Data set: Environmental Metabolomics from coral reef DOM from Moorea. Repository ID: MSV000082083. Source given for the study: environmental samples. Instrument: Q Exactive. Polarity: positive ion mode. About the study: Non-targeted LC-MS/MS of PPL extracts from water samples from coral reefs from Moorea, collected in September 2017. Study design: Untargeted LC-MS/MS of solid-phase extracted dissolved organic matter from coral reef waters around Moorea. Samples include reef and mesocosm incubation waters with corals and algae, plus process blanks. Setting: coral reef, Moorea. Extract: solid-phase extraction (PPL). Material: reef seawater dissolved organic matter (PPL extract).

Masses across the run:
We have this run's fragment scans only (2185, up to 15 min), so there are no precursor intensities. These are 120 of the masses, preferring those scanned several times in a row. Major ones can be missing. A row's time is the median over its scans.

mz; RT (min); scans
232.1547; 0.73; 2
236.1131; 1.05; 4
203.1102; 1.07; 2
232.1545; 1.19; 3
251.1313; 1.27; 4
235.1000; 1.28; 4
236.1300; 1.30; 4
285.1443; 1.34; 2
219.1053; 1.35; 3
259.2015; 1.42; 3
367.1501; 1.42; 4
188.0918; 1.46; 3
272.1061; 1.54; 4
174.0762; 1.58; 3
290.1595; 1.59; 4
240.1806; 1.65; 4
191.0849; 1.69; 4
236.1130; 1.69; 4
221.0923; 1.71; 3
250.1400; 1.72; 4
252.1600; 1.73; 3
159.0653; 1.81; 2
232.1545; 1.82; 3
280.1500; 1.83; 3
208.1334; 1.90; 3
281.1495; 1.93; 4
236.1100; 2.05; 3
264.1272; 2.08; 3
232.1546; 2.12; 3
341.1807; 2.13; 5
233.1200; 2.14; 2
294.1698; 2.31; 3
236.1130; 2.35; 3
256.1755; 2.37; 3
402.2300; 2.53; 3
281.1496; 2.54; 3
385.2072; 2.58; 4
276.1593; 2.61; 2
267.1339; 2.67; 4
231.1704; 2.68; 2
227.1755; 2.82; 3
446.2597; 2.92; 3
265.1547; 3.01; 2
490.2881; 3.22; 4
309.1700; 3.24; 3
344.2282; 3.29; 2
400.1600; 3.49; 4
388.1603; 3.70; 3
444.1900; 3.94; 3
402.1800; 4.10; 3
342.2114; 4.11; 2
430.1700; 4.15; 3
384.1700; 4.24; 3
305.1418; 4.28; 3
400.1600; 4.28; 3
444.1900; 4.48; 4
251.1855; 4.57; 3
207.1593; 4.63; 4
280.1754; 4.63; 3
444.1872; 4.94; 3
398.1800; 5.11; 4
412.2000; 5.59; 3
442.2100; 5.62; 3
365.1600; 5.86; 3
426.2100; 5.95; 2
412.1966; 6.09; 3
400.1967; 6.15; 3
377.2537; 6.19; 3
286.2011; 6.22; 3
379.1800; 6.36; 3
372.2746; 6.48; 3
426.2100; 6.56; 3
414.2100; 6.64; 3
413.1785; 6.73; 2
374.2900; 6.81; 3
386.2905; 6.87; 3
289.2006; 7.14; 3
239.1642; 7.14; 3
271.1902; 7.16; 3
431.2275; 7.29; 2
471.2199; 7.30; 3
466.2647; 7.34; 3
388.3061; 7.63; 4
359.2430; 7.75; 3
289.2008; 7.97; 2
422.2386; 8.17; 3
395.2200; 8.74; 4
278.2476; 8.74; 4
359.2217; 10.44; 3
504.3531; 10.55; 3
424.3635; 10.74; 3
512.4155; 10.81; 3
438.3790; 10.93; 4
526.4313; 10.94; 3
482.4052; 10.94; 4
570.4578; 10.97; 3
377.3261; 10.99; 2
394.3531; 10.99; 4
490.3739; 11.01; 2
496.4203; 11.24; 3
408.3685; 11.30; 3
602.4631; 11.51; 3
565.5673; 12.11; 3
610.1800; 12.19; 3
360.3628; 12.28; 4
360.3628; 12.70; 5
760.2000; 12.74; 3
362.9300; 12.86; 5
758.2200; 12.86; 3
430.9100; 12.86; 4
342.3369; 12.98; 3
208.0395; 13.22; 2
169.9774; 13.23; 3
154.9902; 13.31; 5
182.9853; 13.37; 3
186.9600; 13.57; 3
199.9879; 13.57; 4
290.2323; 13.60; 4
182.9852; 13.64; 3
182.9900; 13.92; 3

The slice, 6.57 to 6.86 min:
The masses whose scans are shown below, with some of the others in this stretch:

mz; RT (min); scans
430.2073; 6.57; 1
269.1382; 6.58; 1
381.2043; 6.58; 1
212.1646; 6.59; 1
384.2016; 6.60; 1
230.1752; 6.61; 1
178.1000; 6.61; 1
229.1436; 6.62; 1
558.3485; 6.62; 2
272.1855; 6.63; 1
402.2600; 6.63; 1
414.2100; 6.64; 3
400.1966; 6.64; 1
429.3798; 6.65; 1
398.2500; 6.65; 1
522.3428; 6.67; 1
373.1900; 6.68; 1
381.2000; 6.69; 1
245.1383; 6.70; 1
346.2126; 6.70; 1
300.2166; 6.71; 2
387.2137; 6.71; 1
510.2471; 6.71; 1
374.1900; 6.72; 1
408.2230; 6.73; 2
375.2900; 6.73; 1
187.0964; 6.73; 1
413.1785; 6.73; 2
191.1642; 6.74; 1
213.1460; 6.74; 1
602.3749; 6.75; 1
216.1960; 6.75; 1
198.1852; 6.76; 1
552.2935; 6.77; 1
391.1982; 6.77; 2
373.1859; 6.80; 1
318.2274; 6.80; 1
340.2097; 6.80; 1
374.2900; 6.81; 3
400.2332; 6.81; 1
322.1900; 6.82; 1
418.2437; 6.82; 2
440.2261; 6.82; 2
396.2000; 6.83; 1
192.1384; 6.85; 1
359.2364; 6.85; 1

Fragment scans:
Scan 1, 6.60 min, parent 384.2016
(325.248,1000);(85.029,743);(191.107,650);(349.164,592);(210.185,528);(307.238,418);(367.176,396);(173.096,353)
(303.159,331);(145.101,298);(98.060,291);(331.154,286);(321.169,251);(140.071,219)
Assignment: Ion formula C19H30NO7+; adduct and structure open. This scan alone may not settle the call. Confidence 0.95.
Peak assignments:
  85.029 = C4H5O2+
  145.101 = C11H13+
  173.096 = C12H13O+
  191.107 = C12H15O2+
  210.185 = C13H24NO+
  303.159 = C18H23O4+
  321.169 = C18H25O5+ loss of CH5NO2
  331.154 = C19H23O5+ loss of 2 H2O + NH3
  349.164 = C19H25O6+ loss of H2O + NH3
  367.176 = C19H27O7+ loss of NH3

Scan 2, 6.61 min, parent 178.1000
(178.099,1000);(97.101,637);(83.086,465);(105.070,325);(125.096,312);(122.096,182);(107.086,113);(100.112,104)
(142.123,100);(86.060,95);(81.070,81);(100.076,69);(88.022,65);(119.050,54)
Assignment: Tentatively 8-chlorooctanamide, NC(=O)CCCCCCCCl (C8H16ClNO, [M+H]+). Confidence 0.62.
Structure candidates for C8H16ClNO [M+H]+, most likely first:
  62% 8-chlorooctanamide, NC(=O)CCCCCCCCl
  38% none of these
Peak assignments:
  81.070 = C6H9+
  83.086 = C6H11+ loss of C2H6ClNO
  86.060 = C4H8NO+ loss of C4H9Cl
  97.101 = C7H13+ loss of CH4ClNO
  100.076 = C5H10NO+ loss of C3H7Cl
  100.112 = C6H14N+ loss of C2H3ClO
  142.123 = C8H16NO+ loss of HCl
  178.099 = C8H17ClNO+ precursor

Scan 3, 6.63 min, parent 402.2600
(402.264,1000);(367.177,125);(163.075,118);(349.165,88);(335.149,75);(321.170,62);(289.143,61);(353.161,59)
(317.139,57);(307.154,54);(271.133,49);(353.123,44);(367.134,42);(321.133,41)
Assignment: No formula scored well. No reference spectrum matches.

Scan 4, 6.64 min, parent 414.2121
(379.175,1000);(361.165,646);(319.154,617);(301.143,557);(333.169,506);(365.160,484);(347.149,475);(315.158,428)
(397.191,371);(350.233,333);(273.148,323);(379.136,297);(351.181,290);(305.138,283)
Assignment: Likely formula C20H28O8 ([M+NH4]+, ion C20H32NO8+). Confidence 0.94.
Peak assignments:
  273.148 = C17H21O3+
  301.143 = C18H21O4+
  305.138 = C17H21O5+
  315.158 = C19H23O4+
  319.154 = C18H23O5+
  333.169 = C19H25O5+
  347.149 = C19H23O6+
  351.181 = C19H27O6+ loss of CH5NO2
  361.165 = C20H25O6+ loss of 2 H2O + NH3
  365.160 = C19H25O7+
  379.175 = C20H27O7+ loss of H2O + NH3

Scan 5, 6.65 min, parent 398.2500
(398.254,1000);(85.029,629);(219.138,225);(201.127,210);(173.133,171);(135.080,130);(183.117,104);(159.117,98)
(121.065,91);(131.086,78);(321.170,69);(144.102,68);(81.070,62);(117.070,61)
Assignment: By mass alone: 173.133 C13H17+, 159.117 C12H15+, 144.102 C7H14NO2+, 135.080 C9H11O+, 131.086 C10H11+, 121.065 C8H9O+, 117.070 C9H9+, 85.029 C4H5O2+, 81.070 C6H9+. No formula scored well. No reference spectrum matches.

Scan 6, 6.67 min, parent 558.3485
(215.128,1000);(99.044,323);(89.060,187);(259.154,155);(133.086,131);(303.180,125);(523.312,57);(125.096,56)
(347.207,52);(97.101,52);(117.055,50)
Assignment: Likely formula C25H48O12 ([M+NH4]+, ion C25H52NO12+). Confidence 0.98.
Structure candidates for C25H48O12 [M+NH4]+, most likely first:
  13% O=C(O)CCCCCCCC(=O)OCCOCCOCCOCCOCCOCCOCCOCCO (in silico)
  9% O=C(CCCCCCCC(=O)OCCOCCOCCOCCO)OCCOCCOCCOCCO (in silico)
  78% none of these
Peak assignments:
  89.060 = C4H9O2+
  97.101 = C7H13+
  99.044 = C5H7O2+
  117.055 = C5H9O3+
  125.096 = C8H13O+
  133.086 = C6H13O3+
  215.128 = C11H19O4+
  259.154 = C13H23O5+
  303.180 = C15H27O6+
  523.312 = C25H47O11+ loss of H2O + NH3

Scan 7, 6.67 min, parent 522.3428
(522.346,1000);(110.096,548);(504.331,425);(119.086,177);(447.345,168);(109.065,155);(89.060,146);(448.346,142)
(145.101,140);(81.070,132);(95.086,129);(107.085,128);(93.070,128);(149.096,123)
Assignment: Ion formula C29H48NO7+; adduct and structure open. Confidence 1.00.
Peak assignments:
  81.070 = C6H9+
  93.070 = C7H9+
  95.086 = C7H11+
  107.085 = C8H11+
  109.065 = C7H9O+
  110.096 = C7H12N+
  119.086 = C9H11+
  145.101 = C11H13+
  149.096 = C10H13O+
  504.331 = C29H46NO6+ loss of H2O
  522.346 = C29H48NO7+ precursor

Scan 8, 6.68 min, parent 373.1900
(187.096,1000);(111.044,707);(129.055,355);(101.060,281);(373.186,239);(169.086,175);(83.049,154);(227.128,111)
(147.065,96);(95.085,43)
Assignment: The ion at 187.096 would be the monomer if this is a proton-bound dimer. By mass alone: 129.055 C6H9O3+, 111.044 C6H7O2+, 101.060 C5H9O2+, 83.049 C5H7O+. Tentative formulas, best first: C16H29N4O4S+ 0.28; C15H35O6P2+ 0.13. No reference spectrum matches.

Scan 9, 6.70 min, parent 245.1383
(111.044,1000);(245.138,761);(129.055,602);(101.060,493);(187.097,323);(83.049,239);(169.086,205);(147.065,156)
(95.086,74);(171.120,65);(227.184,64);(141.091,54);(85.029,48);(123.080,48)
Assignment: Ion formula C12H21O5+; adduct and structure open. Confidence 0.99.
Peak assignments:
  83.049 = C5H7O+
  85.029 = C4H5O2+
  95.086 = C7H11+
  101.060 = C5H9O2+
  111.044 = C6H7O2+
  123.080 = C8H11O+
  129.055 = C6H9O3+
  141.091 = C8H13O2+
  147.065 = C6H11O4+ loss of C6H10O
  169.086 = C9H13O3+ loss of C3H8O2
  187.097 = C9H15O4+ loss of C3H6O
  245.138 = C12H21O5+ precursor

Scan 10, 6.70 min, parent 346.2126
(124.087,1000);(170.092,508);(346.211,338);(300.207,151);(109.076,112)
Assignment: Likely formula C19H27N3O3 ([M+H]+, ion C19H28N3O3+). Confidence 0.87. Class: Carboxylic acids and derivatives.
Peak assignments:
  109.076 = C6H9N2+
  124.087 = C6H10N3+
  170.092 = C7H12N3O2+
  300.207 = C18H26N3O+ loss of CH2O2
  346.211 = C19H28N3O3+ precursor

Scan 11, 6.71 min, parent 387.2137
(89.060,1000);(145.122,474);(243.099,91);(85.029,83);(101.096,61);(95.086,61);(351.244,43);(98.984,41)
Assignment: Tentatively bis[2-(2-butoxyethoxy)ethyl] hydrogen phosphate, CCCCOCCOCCOP(=O)(O)OCCOCCOCCCC (C16H35O8P, [M+H]+). This scan alone may not settle the call. Confidence 0.60.
Structure candidates for C16H35O8P [M+H]+, most likely first:
  60% bis[2-(2-butoxyethoxy)ethyl] hydrogen phosphate, CCCCOCCOCCOP(=O)(O)OCCOCCOCCCC
  40% none of these
Peak assignments:
  85.029 = C4H5O2+
  89.060 = C4H9O2+
  95.086 = C7H11+
  98.984 = H4O4P+
  101.096 = C6H13O+
  145.122 = C8H17O2+
  243.099 = C8H20O6P+

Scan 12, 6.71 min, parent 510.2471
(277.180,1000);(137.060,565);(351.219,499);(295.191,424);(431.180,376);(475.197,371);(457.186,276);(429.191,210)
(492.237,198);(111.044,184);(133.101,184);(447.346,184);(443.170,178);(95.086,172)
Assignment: Neutral losses: H2O to 492.237. By mass alone: 133.101 C10H13+, 111.044 C6H7O2+, 95.086 C7H11+. Tentative formulas, best first: C27H37NNaO7+ 0.31. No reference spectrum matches.

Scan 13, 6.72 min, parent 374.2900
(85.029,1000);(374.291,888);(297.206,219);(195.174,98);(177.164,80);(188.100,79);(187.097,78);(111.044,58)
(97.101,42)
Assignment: Level 3: CAR 13:0;O | C20H39NO5 | [M+H]+.
Peak assignments:
  85.029 = C4H5O2+
  97.101 = C7H13+
  111.044 = C6H7O2+
  177.164 = C13H21+
  187.097 = C9H15O4+
  195.174 = C13H23O+
  297.206 = C17H29O4+
  374.291 = C20H40NO5+ precursor

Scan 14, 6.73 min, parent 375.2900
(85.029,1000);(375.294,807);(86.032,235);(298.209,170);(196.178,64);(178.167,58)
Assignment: By mass alone: 85.029 C4H5O2+. Tentative formulas, best first: C24H39O3+ 0.13. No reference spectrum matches.

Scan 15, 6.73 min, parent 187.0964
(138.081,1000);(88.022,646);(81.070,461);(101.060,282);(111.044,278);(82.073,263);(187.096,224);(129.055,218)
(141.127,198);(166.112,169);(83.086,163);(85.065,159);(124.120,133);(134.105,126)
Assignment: Tentative composition C9H15O4+. This scan alone may not settle the call.

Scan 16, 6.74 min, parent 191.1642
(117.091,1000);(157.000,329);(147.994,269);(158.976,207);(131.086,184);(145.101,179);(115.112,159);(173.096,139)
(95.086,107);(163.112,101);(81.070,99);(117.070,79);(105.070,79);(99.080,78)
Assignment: By mass alone: 117.091 C6H13O2+, 115.112 C7H15O+. No formula scored well. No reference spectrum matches.

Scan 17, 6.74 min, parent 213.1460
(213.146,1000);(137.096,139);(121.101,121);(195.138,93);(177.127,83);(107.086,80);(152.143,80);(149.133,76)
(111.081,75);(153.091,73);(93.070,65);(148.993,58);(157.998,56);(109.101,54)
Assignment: Ion formula C10H22NaO3+; adduct and structure open. Another ion of the same compound would help confirm this.

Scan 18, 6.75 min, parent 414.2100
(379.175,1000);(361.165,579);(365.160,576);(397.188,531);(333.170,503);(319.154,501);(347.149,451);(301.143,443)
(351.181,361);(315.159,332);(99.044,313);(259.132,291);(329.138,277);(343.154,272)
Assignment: Likely formula C20H28O8 ([M+NH4]+, ion C20H32NO8+). Confidence 0.96.
Peak assignments:
  99.044 = C5H7O2+
  301.143 = C18H21O4+
  315.159 = C19H23O4+
  319.154 = C18H23O5+
  329.138 = C19H21O5+
  333.170 = C19H25O5+
  343.154 = C20H23O5+
  347.149 = C19H23O6+
  351.181 = C19H27O6+ loss of CH5NO2
  361.165 = C20H25O6+ loss of 2 H2O + NH3
  365.160 = C19H25O7+
  379.175 = C20H27O7+ loss of H2O + NH3

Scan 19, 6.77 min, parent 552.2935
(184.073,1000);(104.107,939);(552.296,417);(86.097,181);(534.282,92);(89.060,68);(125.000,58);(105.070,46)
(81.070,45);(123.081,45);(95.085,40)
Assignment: Tentative formulas, best first: C25H47NO10P+ 0.69; C30H43NNaO7+ 0.23. Top candidate: [M+H]+ of C25H46NO10P. Assuming C25H47NO10P+: assigned ions: 534.282 C25H45NO9P+, 184.073 C5H15NO4P+, 125.000 C2H6O4P+, 123.081 C8H11O+, 105.070 C8H9+, 104.107 C5H14NO+, 95.085 C7H11+, 89.060 C4H9O2+, 86.097 C5H12N+, 81.070 C6H9+. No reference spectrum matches.

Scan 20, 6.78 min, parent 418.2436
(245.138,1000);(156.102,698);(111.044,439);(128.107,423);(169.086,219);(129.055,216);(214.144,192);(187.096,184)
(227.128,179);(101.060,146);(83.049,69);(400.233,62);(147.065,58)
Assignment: Ion formula C20H36NO8+; adduct and structure open. Confidence 0.97.
Peak assignments:
  83.049 = C5H7O+
  101.060 = C5H9O2+
  111.044 = C6H7O2+
  128.107 = C7H14NO+
  129.055 = C6H9O3+
  147.065 = C6H11O4+
  156.102 = C8H14NO2+
  169.086 = C9H13O3+
  187.096 = C9H15O4+
  214.144 = C11H20NO3+
  227.128 = C12H19O4+
  245.138 = C12H21O5+
  400.233 = C20H34NO7+ loss of H2O

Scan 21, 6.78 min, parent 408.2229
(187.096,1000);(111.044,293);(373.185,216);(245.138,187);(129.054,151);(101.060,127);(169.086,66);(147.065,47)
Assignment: Likely formula C18H30O9 ([M+NH4]+, ion C18H34NO9+). Confidence 0.99.
Structure candidates for C18H30O9 [M+NH4]+, most likely first:
  19% CC(COC(=O)CCCCC(=O)O)OCC(C)OC(=O)CCCCC(=O)O
  8% CC(COCC(C)OC(=O)CCCCC(=O)O)OC(=O)CCCCC(=O)O (in silico)
  73% none of these
Peak assignments:
  101.060 = C5H9O2+
  111.044 = C6H7O2+
  129.054 = C6H9O3+
  147.065 = C6H11O4+
  169.086 = C9H13O3+
  187.096 = C9H15O4+
  245.138 = C12H21O5+
  373.185 = C18H29O8+ loss of H2O + NH3

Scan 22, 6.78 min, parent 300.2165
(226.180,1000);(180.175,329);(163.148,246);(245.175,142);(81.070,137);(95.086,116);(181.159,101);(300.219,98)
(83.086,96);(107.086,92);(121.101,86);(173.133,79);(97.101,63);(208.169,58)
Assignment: Likely formula C16H29NO4 ([M+H]+, ion C16H30NO4+). Confidence 0.77.
Peak assignments:
  81.070 = C6H9+
  83.086 = C6H11+
  95.086 = C7H11+
  97.101 = C7H13+
  107.086 = C8H11+
  121.101 = C9H13+
  163.148 = C12H19+
  173.133 = C13H17+
  180.175 = C12H22N+
  181.159 = C12H21O+
  208.169 = C13H22NO+ loss of C3H8O3
  226.180 = C13H24NO2+ loss of C3H6O2
  245.175 = C13H25O4+ loss of C3H5N
  300.219 = C16H30NO4+ precursor

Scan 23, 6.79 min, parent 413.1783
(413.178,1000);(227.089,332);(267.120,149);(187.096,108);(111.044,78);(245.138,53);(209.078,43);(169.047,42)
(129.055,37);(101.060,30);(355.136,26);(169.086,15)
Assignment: Elutes with scan 21, and together they fit one molecule, C18H30O9, as [M+NH4]+ there and [M+Na]+ here. So this ion is probably C18H30NaO9+.
Peak assignments:
  101.060 = C5H9O2+
  111.044 = C6H7O2+
  129.055 = C6H9O3+
  169.047 = C6H10NaO4+
  169.086 = C9H13O3+
  187.096 = C9H15O4+
  209.078 = C9H14NaO4+
  227.089 = C9H16NaO5+
  245.138 = C12H21O5+
  267.120 = C12H20NaO5+
  355.136 = C15H24NaO8+ loss of C3H6O
  413.178 = C18H30NaO9+ precursor

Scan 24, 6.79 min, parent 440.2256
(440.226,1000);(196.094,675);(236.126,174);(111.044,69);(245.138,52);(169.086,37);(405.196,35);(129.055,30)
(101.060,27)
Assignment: Likely formula C20H35NO8 ([M+Na]+, ion C20H35NNaO8+). Another ion of the same compound would help confirm this. Confidence 0.84.
Peak assignments:
  101.060 = C5H9O2+
  111.044 = C6H7O2+
  129.055 = C6H9O3+
  169.086 = C9H13O3+
  196.094 = C8H15NNaO3+
  236.126 = C11H19NNaO3+
  245.138 = C12H21O5+
  440.226 = C20H35NNaO8+ precursor

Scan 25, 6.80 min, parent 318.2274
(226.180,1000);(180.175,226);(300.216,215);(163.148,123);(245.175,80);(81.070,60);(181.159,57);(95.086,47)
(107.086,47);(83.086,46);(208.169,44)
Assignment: Likely formula C16H31NO5 ([M+H]+, ion C16H32NO5+). Confidence 0.99.
Peak assignments:
  81.070 = C6H9+
  83.086 = C6H11+
  95.086 = C7H11+
  107.086 = C8H11+
  163.148 = C12H19+
  180.175 = C12H22N+
  181.159 = C12H21O+
  208.169 = C13H22NO+
  226.180 = C13H24NO2+ loss of C3H8O3
  245.175 = C13H25O4+ loss of C3H7NO
  300.216 = C16H30NO4+ loss of H2O

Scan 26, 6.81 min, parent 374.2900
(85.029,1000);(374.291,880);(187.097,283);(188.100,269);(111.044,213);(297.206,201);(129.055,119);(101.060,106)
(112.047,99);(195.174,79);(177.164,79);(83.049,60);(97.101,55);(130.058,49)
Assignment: [M+H]+ of CAR 13:0;O, C20H39NO5 (rule-based lipid annotation).
Peak assignments:
  83.049 = C5H7O+
  85.029 = C4H5O2+
  97.101 = C7H13+
  101.060 = C5H9O2+
  111.044 = C6H7O2+
  129.055 = C6H9O3+
  177.164 = C13H21+
  187.097 = C9H15O4+
  195.174 = C13H23O+
  297.206 = C17H29O4+
  374.291 = C20H40NO5+ precursor

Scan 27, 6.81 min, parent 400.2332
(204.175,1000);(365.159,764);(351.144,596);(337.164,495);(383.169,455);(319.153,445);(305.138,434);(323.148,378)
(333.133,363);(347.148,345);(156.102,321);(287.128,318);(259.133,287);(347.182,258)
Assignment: Tentative composition C20H34NO7+. Confidence 0.56.
Peak assignments:
  156.102 = C8H14NO2+
  204.175 = C14H22N+
  287.128 = C17H19O4+
  305.138 = C17H21O5+
  319.153 = C18H23O5+
  323.148 = C17H23O6+
  337.164 = C18H25O6+

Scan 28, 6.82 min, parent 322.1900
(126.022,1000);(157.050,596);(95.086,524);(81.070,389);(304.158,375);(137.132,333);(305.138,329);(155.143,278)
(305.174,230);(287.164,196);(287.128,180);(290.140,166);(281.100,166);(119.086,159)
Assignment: By mass alone: 155.143 C10H19O+, 137.132 C10H17+, 119.086 C9H11+, 95.086 C7H11+, 81.070 C6H9+. No formula scored well. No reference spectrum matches.

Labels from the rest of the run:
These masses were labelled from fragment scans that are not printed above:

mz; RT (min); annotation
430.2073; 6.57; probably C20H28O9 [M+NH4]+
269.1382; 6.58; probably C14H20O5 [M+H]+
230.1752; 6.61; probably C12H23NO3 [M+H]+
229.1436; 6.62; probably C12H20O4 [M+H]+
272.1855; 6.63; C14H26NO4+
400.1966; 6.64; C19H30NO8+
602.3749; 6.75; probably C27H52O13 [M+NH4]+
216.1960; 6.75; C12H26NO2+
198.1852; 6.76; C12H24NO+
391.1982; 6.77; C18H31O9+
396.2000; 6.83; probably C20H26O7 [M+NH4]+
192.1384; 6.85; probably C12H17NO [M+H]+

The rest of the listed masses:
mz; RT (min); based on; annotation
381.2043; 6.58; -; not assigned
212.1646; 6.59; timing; probably [M+H-H2O]+ of the molecule that gives 230.1752 (C12H23NO3)
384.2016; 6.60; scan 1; probably C19H30NO7+
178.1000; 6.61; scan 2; tentatively 8-chlorooctanamide, C8H16ClNO [M+H]+
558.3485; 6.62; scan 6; probably C25H48O12 [M+NH4]+
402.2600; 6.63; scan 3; not assigned
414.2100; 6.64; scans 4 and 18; probably C20H28O8 [M+NH4]+
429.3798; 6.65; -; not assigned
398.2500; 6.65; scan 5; not assigned
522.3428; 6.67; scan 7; C29H48NO7+
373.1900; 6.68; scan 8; not assigned
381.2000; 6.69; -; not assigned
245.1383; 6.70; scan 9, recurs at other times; C12H21O5+ (perhaps background, or a peak's tail)
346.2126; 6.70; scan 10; probably C19H27N3O3 [M+H]+
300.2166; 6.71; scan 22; probably C16H29NO4 [M+H]+
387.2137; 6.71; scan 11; tentatively bis[2-(2-butoxyethoxy)ethyl] hydrogen phosphate, C16H35O8P [M+H]+, usually a lab contaminant
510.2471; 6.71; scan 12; not assigned
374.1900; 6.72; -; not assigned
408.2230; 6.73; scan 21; probably C18H30O9 [M+NH4]+
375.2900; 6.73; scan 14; not assigned
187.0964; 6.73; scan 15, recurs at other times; tentatively C9H15O4+ (perhaps background, or a peak's tail)
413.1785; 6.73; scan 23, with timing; probably [M+Na]+ of the molecule that gives 408.2230 (C18H30O9)
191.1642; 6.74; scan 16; not assigned
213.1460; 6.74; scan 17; probably C10H22NaO3+
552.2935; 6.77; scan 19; not assigned
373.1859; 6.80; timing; probably [M+H-H2O]+ of the molecule that gives 408.2230 (C18H30O9)
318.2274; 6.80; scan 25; probably C16H31NO5 [M+H]+
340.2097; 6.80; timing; probably [M+Na]+ of the molecule that gives 318.2274 (C16H31NO5)
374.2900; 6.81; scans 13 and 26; CAR 13:0;O, C20H39NO5 [M+H]+
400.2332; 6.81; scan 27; tentatively C20H34NO7+
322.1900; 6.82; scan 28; not assigned
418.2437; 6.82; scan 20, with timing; probably [M+H]+ of the molecule that gives 440.2261 (C20H35NO8)
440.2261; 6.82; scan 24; probably C20H35NO8 [M+Na]+
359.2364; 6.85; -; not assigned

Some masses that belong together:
- At 6.61 min, 2 masses probably come from one molecule, C12H23NO3: 230.1752 [M+H]+ and 212.1646 [M+H-H2O]+.
- At 6.73 min, 3 masses probably come from one molecule, C18H30O9: 408.2230 [M+NH4]+, 413.1785 [M+Na]+ and 373.1859 [M+H-H2O]+.
- At 6.80 min, 2 masses probably come from one molecule, C16H31NO5: 318.2274 [M+H]+ and 340.2097 [M+Na]+.
- At 6.82 min, 2 masses probably come from one molecule, C20H35NO8: 440.2261 [M+Na]+ and 418.2437 [M+H]+.